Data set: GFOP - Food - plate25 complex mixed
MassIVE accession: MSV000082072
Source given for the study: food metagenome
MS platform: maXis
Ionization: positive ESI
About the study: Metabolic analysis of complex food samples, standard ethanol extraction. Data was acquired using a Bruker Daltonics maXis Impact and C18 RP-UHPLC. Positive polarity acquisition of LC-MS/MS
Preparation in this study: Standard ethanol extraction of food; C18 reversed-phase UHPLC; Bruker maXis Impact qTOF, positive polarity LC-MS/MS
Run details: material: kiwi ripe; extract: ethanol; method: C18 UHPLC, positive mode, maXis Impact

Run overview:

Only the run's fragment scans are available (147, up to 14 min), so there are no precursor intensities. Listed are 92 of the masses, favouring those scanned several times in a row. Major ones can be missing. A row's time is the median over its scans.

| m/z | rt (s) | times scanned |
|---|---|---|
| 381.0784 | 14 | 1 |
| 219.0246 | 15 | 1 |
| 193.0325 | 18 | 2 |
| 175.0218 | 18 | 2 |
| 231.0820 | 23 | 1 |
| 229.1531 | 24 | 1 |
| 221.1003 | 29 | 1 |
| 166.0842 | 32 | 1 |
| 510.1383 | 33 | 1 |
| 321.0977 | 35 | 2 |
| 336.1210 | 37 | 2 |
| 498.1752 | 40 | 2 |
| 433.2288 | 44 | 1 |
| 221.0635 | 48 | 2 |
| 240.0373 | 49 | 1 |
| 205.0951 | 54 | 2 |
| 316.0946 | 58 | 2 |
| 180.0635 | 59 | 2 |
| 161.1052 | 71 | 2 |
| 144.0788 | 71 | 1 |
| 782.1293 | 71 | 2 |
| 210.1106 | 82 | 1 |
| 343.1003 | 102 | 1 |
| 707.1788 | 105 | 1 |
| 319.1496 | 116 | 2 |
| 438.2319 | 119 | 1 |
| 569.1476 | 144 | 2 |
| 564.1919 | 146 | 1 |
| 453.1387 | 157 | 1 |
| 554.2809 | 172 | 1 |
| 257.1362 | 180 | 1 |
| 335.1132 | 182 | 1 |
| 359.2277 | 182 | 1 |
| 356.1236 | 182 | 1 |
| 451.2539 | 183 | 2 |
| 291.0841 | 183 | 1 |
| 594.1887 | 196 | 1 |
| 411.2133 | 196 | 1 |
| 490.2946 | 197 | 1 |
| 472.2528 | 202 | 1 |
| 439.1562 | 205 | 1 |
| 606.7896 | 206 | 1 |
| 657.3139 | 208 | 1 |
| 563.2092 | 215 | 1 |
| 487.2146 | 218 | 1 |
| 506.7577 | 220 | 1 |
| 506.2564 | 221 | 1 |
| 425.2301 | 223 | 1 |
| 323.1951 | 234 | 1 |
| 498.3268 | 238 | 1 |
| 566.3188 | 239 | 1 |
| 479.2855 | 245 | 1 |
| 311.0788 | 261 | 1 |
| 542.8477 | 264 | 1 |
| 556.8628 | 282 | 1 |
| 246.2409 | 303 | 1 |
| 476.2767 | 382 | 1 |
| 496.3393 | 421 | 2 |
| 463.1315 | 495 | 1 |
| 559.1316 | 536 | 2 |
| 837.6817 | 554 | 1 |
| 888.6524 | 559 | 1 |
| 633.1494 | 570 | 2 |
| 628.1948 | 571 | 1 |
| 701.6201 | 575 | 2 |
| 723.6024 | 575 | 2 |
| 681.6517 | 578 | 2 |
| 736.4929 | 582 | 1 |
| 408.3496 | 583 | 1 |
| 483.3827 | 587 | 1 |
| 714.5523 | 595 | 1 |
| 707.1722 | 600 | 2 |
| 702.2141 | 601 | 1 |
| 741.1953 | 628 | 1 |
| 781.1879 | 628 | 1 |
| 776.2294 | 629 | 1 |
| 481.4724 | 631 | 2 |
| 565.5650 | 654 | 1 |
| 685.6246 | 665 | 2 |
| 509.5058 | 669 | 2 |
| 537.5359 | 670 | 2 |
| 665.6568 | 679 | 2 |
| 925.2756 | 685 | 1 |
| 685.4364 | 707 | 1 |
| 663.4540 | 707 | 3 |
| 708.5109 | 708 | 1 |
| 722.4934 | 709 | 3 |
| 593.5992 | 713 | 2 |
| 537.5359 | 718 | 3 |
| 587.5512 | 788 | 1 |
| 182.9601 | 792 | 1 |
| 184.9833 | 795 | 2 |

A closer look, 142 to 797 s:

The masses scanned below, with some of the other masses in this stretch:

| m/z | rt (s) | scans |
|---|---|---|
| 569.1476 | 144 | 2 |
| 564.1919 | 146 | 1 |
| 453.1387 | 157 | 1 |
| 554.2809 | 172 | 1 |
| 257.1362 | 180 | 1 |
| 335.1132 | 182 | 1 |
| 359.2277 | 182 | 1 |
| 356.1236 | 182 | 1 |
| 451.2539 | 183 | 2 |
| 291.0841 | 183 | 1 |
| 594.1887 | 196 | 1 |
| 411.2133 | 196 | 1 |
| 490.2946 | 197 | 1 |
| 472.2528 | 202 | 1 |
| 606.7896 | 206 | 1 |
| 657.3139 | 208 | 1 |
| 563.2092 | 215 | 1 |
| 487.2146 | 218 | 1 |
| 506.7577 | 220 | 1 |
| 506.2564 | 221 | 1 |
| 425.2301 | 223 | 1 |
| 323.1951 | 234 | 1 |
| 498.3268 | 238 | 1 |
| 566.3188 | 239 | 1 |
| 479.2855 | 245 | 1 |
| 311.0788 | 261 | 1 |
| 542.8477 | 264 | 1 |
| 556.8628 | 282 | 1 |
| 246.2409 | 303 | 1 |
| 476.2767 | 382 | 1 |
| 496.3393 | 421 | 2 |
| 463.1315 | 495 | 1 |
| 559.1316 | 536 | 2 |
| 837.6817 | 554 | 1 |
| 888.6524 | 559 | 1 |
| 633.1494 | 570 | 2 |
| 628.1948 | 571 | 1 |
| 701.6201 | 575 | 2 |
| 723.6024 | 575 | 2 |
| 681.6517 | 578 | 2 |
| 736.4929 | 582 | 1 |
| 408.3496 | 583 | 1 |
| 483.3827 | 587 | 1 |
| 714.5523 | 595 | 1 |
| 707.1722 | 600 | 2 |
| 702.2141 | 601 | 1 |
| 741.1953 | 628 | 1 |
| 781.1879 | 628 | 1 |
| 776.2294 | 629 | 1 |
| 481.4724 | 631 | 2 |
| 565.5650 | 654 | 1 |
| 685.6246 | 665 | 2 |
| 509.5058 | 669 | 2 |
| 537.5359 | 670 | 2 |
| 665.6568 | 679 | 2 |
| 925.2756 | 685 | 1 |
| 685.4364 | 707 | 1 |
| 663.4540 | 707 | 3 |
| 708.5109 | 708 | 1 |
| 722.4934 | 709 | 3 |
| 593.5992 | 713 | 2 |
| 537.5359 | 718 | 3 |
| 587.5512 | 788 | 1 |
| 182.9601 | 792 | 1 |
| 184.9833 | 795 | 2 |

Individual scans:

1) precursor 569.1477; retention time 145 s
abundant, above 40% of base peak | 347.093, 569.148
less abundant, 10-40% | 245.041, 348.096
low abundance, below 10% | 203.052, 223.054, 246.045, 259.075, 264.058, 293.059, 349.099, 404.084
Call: C23H30NaO15+; most likely C23H30O15 as [M+Na]+. No structure assigned. Confidence 0.97.
Structure candidates for C23H30O15 [M+Na]+, most likely first:
COc1cc2ccc(=O)oc2c(OC)c1OC1OC(COC2OC(CO)C(O)C(O)C2O)C(O)C(O)C1O, p=10%
COc1cc2ccc(=O)oc2c(OC)c1OC1OC(CO)C(O)C(O)C1OC1OC(CO)C(O)C(O)C1O (in silico), p=3%
something else, p=87%
Fragment ions:
m/z 569.148 precursor
m/z 347.093 C12H20NaO10+
m/z 259.075 C18H11O2+
m/z 245.041 C11H10NaO5+

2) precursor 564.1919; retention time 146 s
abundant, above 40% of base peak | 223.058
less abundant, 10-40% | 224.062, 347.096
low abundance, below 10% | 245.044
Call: Appears at about the same time as scan 1, and the two masses fit one molecule, C23H30O15, as [M+Na]+ there and [M+NH4]+ here. So this ion is probably C23H34NO15+.

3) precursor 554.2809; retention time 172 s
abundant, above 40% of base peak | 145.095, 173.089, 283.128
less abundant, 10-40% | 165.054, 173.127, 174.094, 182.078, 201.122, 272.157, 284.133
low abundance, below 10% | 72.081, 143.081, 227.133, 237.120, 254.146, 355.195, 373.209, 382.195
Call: Tentative composition C25H40N5O9+. Confidence 0.56.
Fragment ions:
m/z 283.128 C13H19N2O5+
m/z 272.157 C7H22N5O6+
m/z 254.146 C7H20N5O5+
m/z 227.133 C6H19N4O5+
m/z 201.122 C9H17N2O3+
m/z 165.054 C9H9O3+
m/z 143.081 C6H11N2O2+
m/z 72.081 C4H10N+

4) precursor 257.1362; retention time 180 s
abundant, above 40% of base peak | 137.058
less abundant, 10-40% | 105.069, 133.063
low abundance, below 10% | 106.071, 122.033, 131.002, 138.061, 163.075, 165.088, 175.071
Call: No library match. Ranked ion formulas (unconfirmed): C11H22NaO5+ 0.10. Small ions: 105.069 C8H9+.

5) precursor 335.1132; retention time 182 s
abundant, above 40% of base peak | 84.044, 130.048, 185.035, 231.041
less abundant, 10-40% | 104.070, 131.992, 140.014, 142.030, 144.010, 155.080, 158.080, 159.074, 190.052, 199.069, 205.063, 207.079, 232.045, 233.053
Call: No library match. No confident formula. Small ions: 104.070 C4H10NO2+, 84.044 C4H6NO+. Commonly read as 84.044 (glutamate or glutamine fragment), though other structures fit.

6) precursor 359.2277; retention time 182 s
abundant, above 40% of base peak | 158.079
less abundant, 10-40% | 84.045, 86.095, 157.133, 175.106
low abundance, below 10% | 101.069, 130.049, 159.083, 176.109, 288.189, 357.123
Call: Tentative composition C16H31N4O5+. Confidence 0.56.
Structure candidates for C16H30N4O5 [M+H]+, most likely first:
CCOC(=O)C(CCC(N)=O)NC(=O)C(C)NC(=O)C(N)CC(C)C (in silico), p=11%
something else, p=89%
Fragment ions:
m/z 175.106 C7H15N2O3+
m/z 157.133 C8H17N2O+
m/z 86.095 C5H12N+
m/z 84.045 C4H6NO+

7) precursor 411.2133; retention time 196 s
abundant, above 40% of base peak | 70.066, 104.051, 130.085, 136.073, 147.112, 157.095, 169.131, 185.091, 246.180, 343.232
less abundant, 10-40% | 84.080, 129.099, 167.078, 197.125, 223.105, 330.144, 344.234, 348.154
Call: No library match. No confident formula. Small ions: 147.112 C6H15N2O2+, 84.080 C5H10N+, 70.066 C4H8N+. Commonly read as 84.080 (lysine or pipecolate immonium), 70.066 (proline immonium), though other structures fit.

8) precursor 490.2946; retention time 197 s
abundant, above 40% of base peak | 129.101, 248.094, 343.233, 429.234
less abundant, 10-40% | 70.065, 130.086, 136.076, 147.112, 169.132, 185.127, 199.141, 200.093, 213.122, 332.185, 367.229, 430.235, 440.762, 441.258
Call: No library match. No confident formula. Small ions: 147.112 C6H15N2O2+, 136.076 C8H10NO+, 130.086 C6H12NO2+, 70.065 C4H8N+. Commonly read as 136.076 (tyrosine immonium), 70.065 (proline immonium), though other structures fit.

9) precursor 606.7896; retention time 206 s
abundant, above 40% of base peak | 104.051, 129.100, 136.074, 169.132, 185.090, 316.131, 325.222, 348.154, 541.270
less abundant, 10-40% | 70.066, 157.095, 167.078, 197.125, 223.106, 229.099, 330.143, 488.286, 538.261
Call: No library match. No confident formula. Small ions: 70.066 C4H8N+. Commonly read as 70.066 (proline immonium), though other structures fit.

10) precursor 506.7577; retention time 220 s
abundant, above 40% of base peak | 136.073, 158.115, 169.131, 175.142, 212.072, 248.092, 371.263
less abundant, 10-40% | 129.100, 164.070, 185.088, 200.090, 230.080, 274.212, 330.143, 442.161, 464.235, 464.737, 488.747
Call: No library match. No confident formula. Losses from the precursor: H2O to 488.747.

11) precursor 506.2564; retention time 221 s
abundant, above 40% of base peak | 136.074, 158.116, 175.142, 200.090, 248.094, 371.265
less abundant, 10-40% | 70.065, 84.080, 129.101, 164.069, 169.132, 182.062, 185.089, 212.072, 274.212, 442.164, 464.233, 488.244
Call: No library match. No confident formula. Losses from the precursor: H2O to 488.244. Small ions: 84.080 C5H10N+, 70.065 C4H8N+. Commonly read as 84.080 (lysine or pipecolate immonium), 70.065 (proline immonium), though other structures fit.

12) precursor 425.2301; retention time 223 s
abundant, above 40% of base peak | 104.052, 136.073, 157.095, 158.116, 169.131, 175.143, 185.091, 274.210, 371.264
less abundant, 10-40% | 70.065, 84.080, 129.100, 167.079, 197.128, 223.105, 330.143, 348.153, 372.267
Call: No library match. No confident formula. Small ions: 84.080 C5H10N+, 70.065 C4H8N+. Commonly read as 84.080 (lysine or pipecolate immonium), 70.065 (proline immonium), though other structures fit.

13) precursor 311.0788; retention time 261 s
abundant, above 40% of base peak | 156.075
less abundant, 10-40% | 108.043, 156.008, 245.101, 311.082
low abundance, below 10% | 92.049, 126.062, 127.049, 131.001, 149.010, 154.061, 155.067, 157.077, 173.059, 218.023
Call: Putatively Sulfadimethoxine (C12H14N4O4S, [M+H]+): COc1cc(NS(=O)(=O)c2ccc(N)cc2)nc(OC)n1 Ambiguous: Sulfadoxine (COc1ncnc(NS(=O)(=O)c2ccc(N)cc2)c1OC) fits too.
Fragment ions:
m/z 311.082 precursor
m/z 245.101 C12H13N4O2+
m/z 218.023 C6H8N3O4S+
m/z 154.061 C6H8N3O2+
m/z 127.049 C5H7N2O2+
m/z 108.043 C6H6NO+
m/z 92.049 C6H6N+

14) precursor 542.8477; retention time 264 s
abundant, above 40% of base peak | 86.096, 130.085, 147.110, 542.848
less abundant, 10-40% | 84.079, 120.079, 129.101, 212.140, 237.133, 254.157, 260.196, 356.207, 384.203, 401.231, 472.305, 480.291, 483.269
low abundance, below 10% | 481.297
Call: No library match. No confident formula. Small ions: 86.096 C5H12N+. Commonly read as 86.096 (leucine or isoleucine immonium), though other structures fit.

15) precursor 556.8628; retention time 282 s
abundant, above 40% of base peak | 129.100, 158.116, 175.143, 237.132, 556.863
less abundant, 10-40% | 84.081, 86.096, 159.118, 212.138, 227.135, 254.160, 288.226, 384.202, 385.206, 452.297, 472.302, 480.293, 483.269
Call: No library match. No confident formula. Small ions: 86.096 C5H12N+, 84.081 C5H10N+. Commonly read as 86.096 (leucine or isoleucine immonium), 84.081 (lysine or pipecolate immonium), though other structures fit.

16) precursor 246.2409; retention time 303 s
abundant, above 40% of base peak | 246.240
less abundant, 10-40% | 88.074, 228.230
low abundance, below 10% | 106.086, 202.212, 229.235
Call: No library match. No confident formula. Losses from the precursor: H2O to 228.230.

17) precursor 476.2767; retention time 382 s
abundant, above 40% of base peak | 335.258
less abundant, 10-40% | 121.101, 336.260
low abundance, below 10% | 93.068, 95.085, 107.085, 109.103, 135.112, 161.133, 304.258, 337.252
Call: Fragments are those of a lysophosphatidylethanolamine. Mass fits LPE 18:3, C23H42NO7P, as [M+H]+.
Fragment ions:
m/z 335.258 C21H35O3+
m/z 161.133 C12H17+
m/z 121.101 C9H13+
m/z 107.085 C8H11+
m/z 95.085 C7H11+

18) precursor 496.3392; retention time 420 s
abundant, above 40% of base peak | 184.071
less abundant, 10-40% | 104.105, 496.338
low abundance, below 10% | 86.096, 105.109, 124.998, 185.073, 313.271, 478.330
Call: Composition C24H51NO7P+; not identified further. This ion alone may not settle the call.

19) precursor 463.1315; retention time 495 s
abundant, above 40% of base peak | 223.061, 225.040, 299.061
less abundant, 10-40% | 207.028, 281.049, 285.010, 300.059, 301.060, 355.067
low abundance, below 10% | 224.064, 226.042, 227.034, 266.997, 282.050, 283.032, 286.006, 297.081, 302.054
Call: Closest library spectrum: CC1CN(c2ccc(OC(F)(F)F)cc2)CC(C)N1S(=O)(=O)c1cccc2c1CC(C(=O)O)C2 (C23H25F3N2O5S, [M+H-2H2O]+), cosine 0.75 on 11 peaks; too weak to name it. No confident formula.

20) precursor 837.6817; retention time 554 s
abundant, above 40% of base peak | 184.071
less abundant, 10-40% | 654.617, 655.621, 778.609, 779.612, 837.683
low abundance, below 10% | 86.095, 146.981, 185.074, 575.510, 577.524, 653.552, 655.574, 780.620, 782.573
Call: Tentative composition C47H95N2NaO6P+.

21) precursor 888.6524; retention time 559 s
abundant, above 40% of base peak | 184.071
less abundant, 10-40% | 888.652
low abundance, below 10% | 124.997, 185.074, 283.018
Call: Composition C52H91NO8P+; not identified further. Confidence 1.00. Likely class: Glycerophospholipids.
Fragment ions:
m/z 888.652 precursor

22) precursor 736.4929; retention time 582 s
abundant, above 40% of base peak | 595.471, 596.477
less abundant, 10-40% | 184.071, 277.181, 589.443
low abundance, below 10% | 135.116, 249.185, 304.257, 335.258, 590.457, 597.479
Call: Composition C41H71NO8P+; not identified further. Confidence 0.99.
Fragment ions:
m/z 595.471 C39H63O4+
m/z 335.258 C21H35O3+
m/z 277.181 C17H25O3+
m/z 135.116 C10H15+

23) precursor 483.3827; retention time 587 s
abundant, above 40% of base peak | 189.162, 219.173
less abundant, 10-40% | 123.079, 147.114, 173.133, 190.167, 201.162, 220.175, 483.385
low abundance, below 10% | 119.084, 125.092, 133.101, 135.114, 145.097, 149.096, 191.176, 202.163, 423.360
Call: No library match. No confident formula. Small ions: 173.133 C13H17+, 133.101 C10H13+.

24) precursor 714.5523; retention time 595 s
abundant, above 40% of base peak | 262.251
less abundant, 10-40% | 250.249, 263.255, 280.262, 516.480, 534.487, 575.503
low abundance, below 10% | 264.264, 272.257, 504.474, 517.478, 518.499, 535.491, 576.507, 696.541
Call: Composition C40H76NO9+; not identified further.

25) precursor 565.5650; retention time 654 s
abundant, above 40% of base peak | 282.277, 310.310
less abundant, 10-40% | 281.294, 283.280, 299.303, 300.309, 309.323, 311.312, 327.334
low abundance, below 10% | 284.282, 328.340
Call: [M+H]+ of C36H72N2O2; a weak lead is N-[2-(hexadecanoylamino)ethyl]octadecanamide, CCCCCCCCCCCCCCCCCC(=O)NCCNC(=O)CCCCCCCCCCCCCCC or something close to it. Confidence 0.52.
Structure candidates for C36H72N2O2 [M+H]+, most likely first:
N-[2-(hexadecanoylamino)ethyl]octadecanamide, CCCCCCCCCCCCCCCCCC(=O)NCCNC(=O)CCCCCCCCCCCCCCC, p=43%
something else, p=57%
Fragment ions:
m/z 327.334 C20H43N2O+
m/z 310.310 C20H40NO+
m/z 282.277 C18H36NO+
m/z 281.294 C18H37N2+

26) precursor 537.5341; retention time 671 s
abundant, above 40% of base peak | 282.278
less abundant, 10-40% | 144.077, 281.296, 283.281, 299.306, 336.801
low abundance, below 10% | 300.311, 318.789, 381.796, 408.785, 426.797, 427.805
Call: [M+H]+ of C34H68N2O2; a weak lead is N-[2-(hexadecanoylamino)ethyl]hexadecanamide, CCCCCCCCCCCCCCCC(=O)NCCNC(=O)CCCCCCCCCCCCCCC or something close to it. Confidence 0.56.
Fragment ions:
m/z 299.306 C18H39N2O+
m/z 282.278 C18H36NO+
m/z 281.296 C18H37N2+

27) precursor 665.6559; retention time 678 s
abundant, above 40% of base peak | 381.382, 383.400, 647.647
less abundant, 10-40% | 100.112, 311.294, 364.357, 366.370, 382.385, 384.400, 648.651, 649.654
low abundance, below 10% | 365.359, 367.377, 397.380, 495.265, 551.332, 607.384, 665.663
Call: C42H85N2O3+; most likely C42H84N2O3 as [M+H]+. No structure assigned. Confidence 0.99. Likely class: Fatty Acyls.
Structure candidates for C42H84N2O3 [M+H]+, most likely first:
CCCCCCCCCCCCCCCCCC(=O)NCCCCCCNC(=O)CCCCCCCCCCC(O)CCCCCC (in silico), p=19%
something else, p=81%
Fragment ions:
m/z 647.647 C42H83N2O2+
m/z 397.380 C24H49N2O2+
m/z 383.400 C24H51N2O+
m/z 381.382 C24H49N2O+
m/z 366.370 C24H48NO+
m/z 364.357 C24H46NO+
m/z 311.294 C20H39O2+
m/z 100.112 C6H14N+

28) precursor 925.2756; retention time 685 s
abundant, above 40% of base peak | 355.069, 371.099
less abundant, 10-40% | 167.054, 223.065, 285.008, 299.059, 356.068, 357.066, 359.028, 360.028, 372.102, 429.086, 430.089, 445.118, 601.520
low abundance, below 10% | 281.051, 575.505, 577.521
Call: Likely siloxane background ion. Confidence 0.95.

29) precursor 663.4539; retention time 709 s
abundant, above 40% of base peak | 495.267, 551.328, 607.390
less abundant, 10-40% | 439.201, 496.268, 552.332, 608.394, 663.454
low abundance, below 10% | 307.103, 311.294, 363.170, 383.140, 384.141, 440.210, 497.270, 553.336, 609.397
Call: [M+H]+ of Tris(2,4-di-tert-butylphenyl)phosphate (C42H63O4P); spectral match. CC(C)(C)c1ccc(OP(=O)(Oc2ccc(C(C)(C)C)cc2C(C)(C)C)Oc2ccc(C(C)(C)C)cc2C(C)(C)C)c(C(C)(C)C)c1.
Fragment ions:
m/z 663.454 precursor
m/z 607.390 C38H56O4P+
m/z 551.328 C34H48O4P+
m/z 495.267 C30H40O4P+
m/z 439.201 C26H32O4P+
m/z 383.140 C22H24O4P+

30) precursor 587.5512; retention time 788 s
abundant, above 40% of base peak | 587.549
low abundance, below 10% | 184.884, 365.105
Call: Composition C36H72N2NaO2+; not identified further. This ion alone may not settle the call.

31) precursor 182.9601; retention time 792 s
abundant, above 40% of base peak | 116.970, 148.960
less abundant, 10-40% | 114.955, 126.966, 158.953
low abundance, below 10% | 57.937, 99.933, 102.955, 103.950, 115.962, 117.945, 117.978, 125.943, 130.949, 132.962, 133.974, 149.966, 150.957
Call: Likely inorganic or metal-containing ion. Confidence 0.80.

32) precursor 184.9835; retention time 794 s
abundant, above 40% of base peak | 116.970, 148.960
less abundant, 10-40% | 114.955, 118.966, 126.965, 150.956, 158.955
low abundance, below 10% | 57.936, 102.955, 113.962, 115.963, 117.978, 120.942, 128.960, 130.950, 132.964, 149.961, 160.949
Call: Likely inorganic or metal-containing ion. Confidence 0.80.

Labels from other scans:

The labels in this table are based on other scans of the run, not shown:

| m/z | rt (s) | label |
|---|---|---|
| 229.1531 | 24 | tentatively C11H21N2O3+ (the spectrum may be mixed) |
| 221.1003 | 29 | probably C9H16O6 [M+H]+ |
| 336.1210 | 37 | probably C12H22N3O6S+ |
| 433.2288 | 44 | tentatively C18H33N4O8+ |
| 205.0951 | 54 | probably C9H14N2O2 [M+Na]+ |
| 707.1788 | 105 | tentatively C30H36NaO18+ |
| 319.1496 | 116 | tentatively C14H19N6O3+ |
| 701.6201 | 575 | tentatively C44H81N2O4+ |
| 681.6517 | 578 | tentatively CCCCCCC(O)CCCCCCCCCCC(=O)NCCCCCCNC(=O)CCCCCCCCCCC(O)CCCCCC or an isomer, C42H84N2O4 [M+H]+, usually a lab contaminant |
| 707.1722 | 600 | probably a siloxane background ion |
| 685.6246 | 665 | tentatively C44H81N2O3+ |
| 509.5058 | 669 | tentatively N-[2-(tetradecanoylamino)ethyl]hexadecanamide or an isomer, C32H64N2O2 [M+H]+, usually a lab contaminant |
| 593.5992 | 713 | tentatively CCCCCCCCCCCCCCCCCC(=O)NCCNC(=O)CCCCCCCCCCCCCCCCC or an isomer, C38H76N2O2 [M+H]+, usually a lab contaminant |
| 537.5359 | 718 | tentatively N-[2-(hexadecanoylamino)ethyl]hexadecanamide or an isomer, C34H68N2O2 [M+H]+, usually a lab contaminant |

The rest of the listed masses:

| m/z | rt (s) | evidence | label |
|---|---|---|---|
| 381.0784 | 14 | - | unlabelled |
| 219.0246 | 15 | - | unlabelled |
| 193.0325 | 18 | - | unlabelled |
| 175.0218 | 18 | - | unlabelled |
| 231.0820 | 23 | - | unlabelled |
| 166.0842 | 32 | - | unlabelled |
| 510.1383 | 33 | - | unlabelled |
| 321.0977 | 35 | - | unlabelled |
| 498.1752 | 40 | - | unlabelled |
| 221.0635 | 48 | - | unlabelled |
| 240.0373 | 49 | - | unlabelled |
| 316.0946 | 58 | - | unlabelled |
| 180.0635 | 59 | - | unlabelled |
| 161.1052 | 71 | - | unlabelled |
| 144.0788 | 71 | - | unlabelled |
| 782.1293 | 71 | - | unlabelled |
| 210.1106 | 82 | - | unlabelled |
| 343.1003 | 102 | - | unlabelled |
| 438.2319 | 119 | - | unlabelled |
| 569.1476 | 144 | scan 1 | probably C23H30O15 [M+Na]+ |
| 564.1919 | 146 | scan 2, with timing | probably [M+NH4]+ of the molecule that gives 569.1476 (C23H30O15) |
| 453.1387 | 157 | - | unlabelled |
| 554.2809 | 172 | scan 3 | tentatively C25H40N5O9+ |
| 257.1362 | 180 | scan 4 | unlabelled |
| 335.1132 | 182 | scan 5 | unlabelled |
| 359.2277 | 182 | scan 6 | tentatively C16H31N4O5+ |
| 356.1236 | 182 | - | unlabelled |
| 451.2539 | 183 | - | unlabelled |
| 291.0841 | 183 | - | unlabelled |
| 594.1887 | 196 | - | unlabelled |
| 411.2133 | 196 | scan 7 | unlabelled |
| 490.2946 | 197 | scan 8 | unlabelled |
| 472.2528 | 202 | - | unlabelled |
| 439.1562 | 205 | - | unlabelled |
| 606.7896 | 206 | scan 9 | unlabelled |
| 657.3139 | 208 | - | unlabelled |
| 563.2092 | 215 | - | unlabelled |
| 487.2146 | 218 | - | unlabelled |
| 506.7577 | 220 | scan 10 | unlabelled |
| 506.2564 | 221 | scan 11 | unlabelled |
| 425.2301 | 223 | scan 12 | unlabelled |
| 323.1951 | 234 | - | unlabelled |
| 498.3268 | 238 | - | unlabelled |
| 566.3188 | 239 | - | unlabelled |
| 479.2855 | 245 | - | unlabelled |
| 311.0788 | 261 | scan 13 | putatively Sulfadimethoxine or an isomer, C12H14N4O4S [M+H]+, often an added standard |
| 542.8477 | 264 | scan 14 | unlabelled |
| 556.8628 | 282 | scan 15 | unlabelled |
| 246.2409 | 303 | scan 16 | unlabelled |
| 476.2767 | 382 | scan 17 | LPE 18:3, C23H42NO7P [M+H]+ |
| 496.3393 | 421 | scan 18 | probably C24H51NO7P+ |
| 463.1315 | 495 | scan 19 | unlabelled |
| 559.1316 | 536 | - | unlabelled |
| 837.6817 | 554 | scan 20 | tentatively C47H95N2NaO6P+ |
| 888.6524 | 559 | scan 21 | C52H91NO8P+ |
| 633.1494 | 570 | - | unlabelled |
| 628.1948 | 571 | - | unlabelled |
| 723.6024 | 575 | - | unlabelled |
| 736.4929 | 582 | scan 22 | C41H71NO8P+ |
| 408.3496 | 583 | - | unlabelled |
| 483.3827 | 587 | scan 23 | unlabelled |
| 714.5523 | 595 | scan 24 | probably C40H76NO9+ |
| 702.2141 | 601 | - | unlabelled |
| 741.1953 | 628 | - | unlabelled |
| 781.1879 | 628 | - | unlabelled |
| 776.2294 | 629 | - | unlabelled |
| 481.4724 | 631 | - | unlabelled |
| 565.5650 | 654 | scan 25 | tentatively N-[2-(hexadecanoylamino)ethyl]octadecanamide or an isomer, C36H72N2O2 [M+H]+, usually a lab contaminant |
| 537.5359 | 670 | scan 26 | tentatively N-[2-(hexadecanoylamino)ethyl]hexadecanamide or an isomer, C34H68N2O2 [M+H]+, usually a lab contaminant |
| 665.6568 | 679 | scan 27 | probably C42H84N2O3 [M+H]+ |
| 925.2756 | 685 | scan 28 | probably a siloxane background ion |
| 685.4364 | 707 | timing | probably [M+Na]+ of the molecule that gives 663.4540 (putatively Tris(2,4-di-tert-butylphenyl)phosphate), usually a lab contaminant |
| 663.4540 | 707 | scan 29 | putatively Tris(2,4-di-tert-butylphenyl)phosphate, C42H63O4P [M+H]+, usually a lab contaminant |
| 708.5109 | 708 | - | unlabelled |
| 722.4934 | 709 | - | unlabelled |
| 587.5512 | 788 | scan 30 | probably C36H72N2NaO2+ |
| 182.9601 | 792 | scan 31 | probably an inorganic or metal-containing ion |
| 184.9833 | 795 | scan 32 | probably an inorganic or metal-containing ion |

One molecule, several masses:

- At 144 s, 2 masses probably come from one molecule, C23H30O15: 569.1476 [M+Na]+ and 564.1919 [M+NH4]+.
- At 707 s, 2 masses probably come from one molecule, putatively Tris(2,4-di-tert-butylphenyl)phosphate (C42H63O4P), usually a lab contaminant: 663.4540 [M+H]+ and 685.4364 [M+Na]+.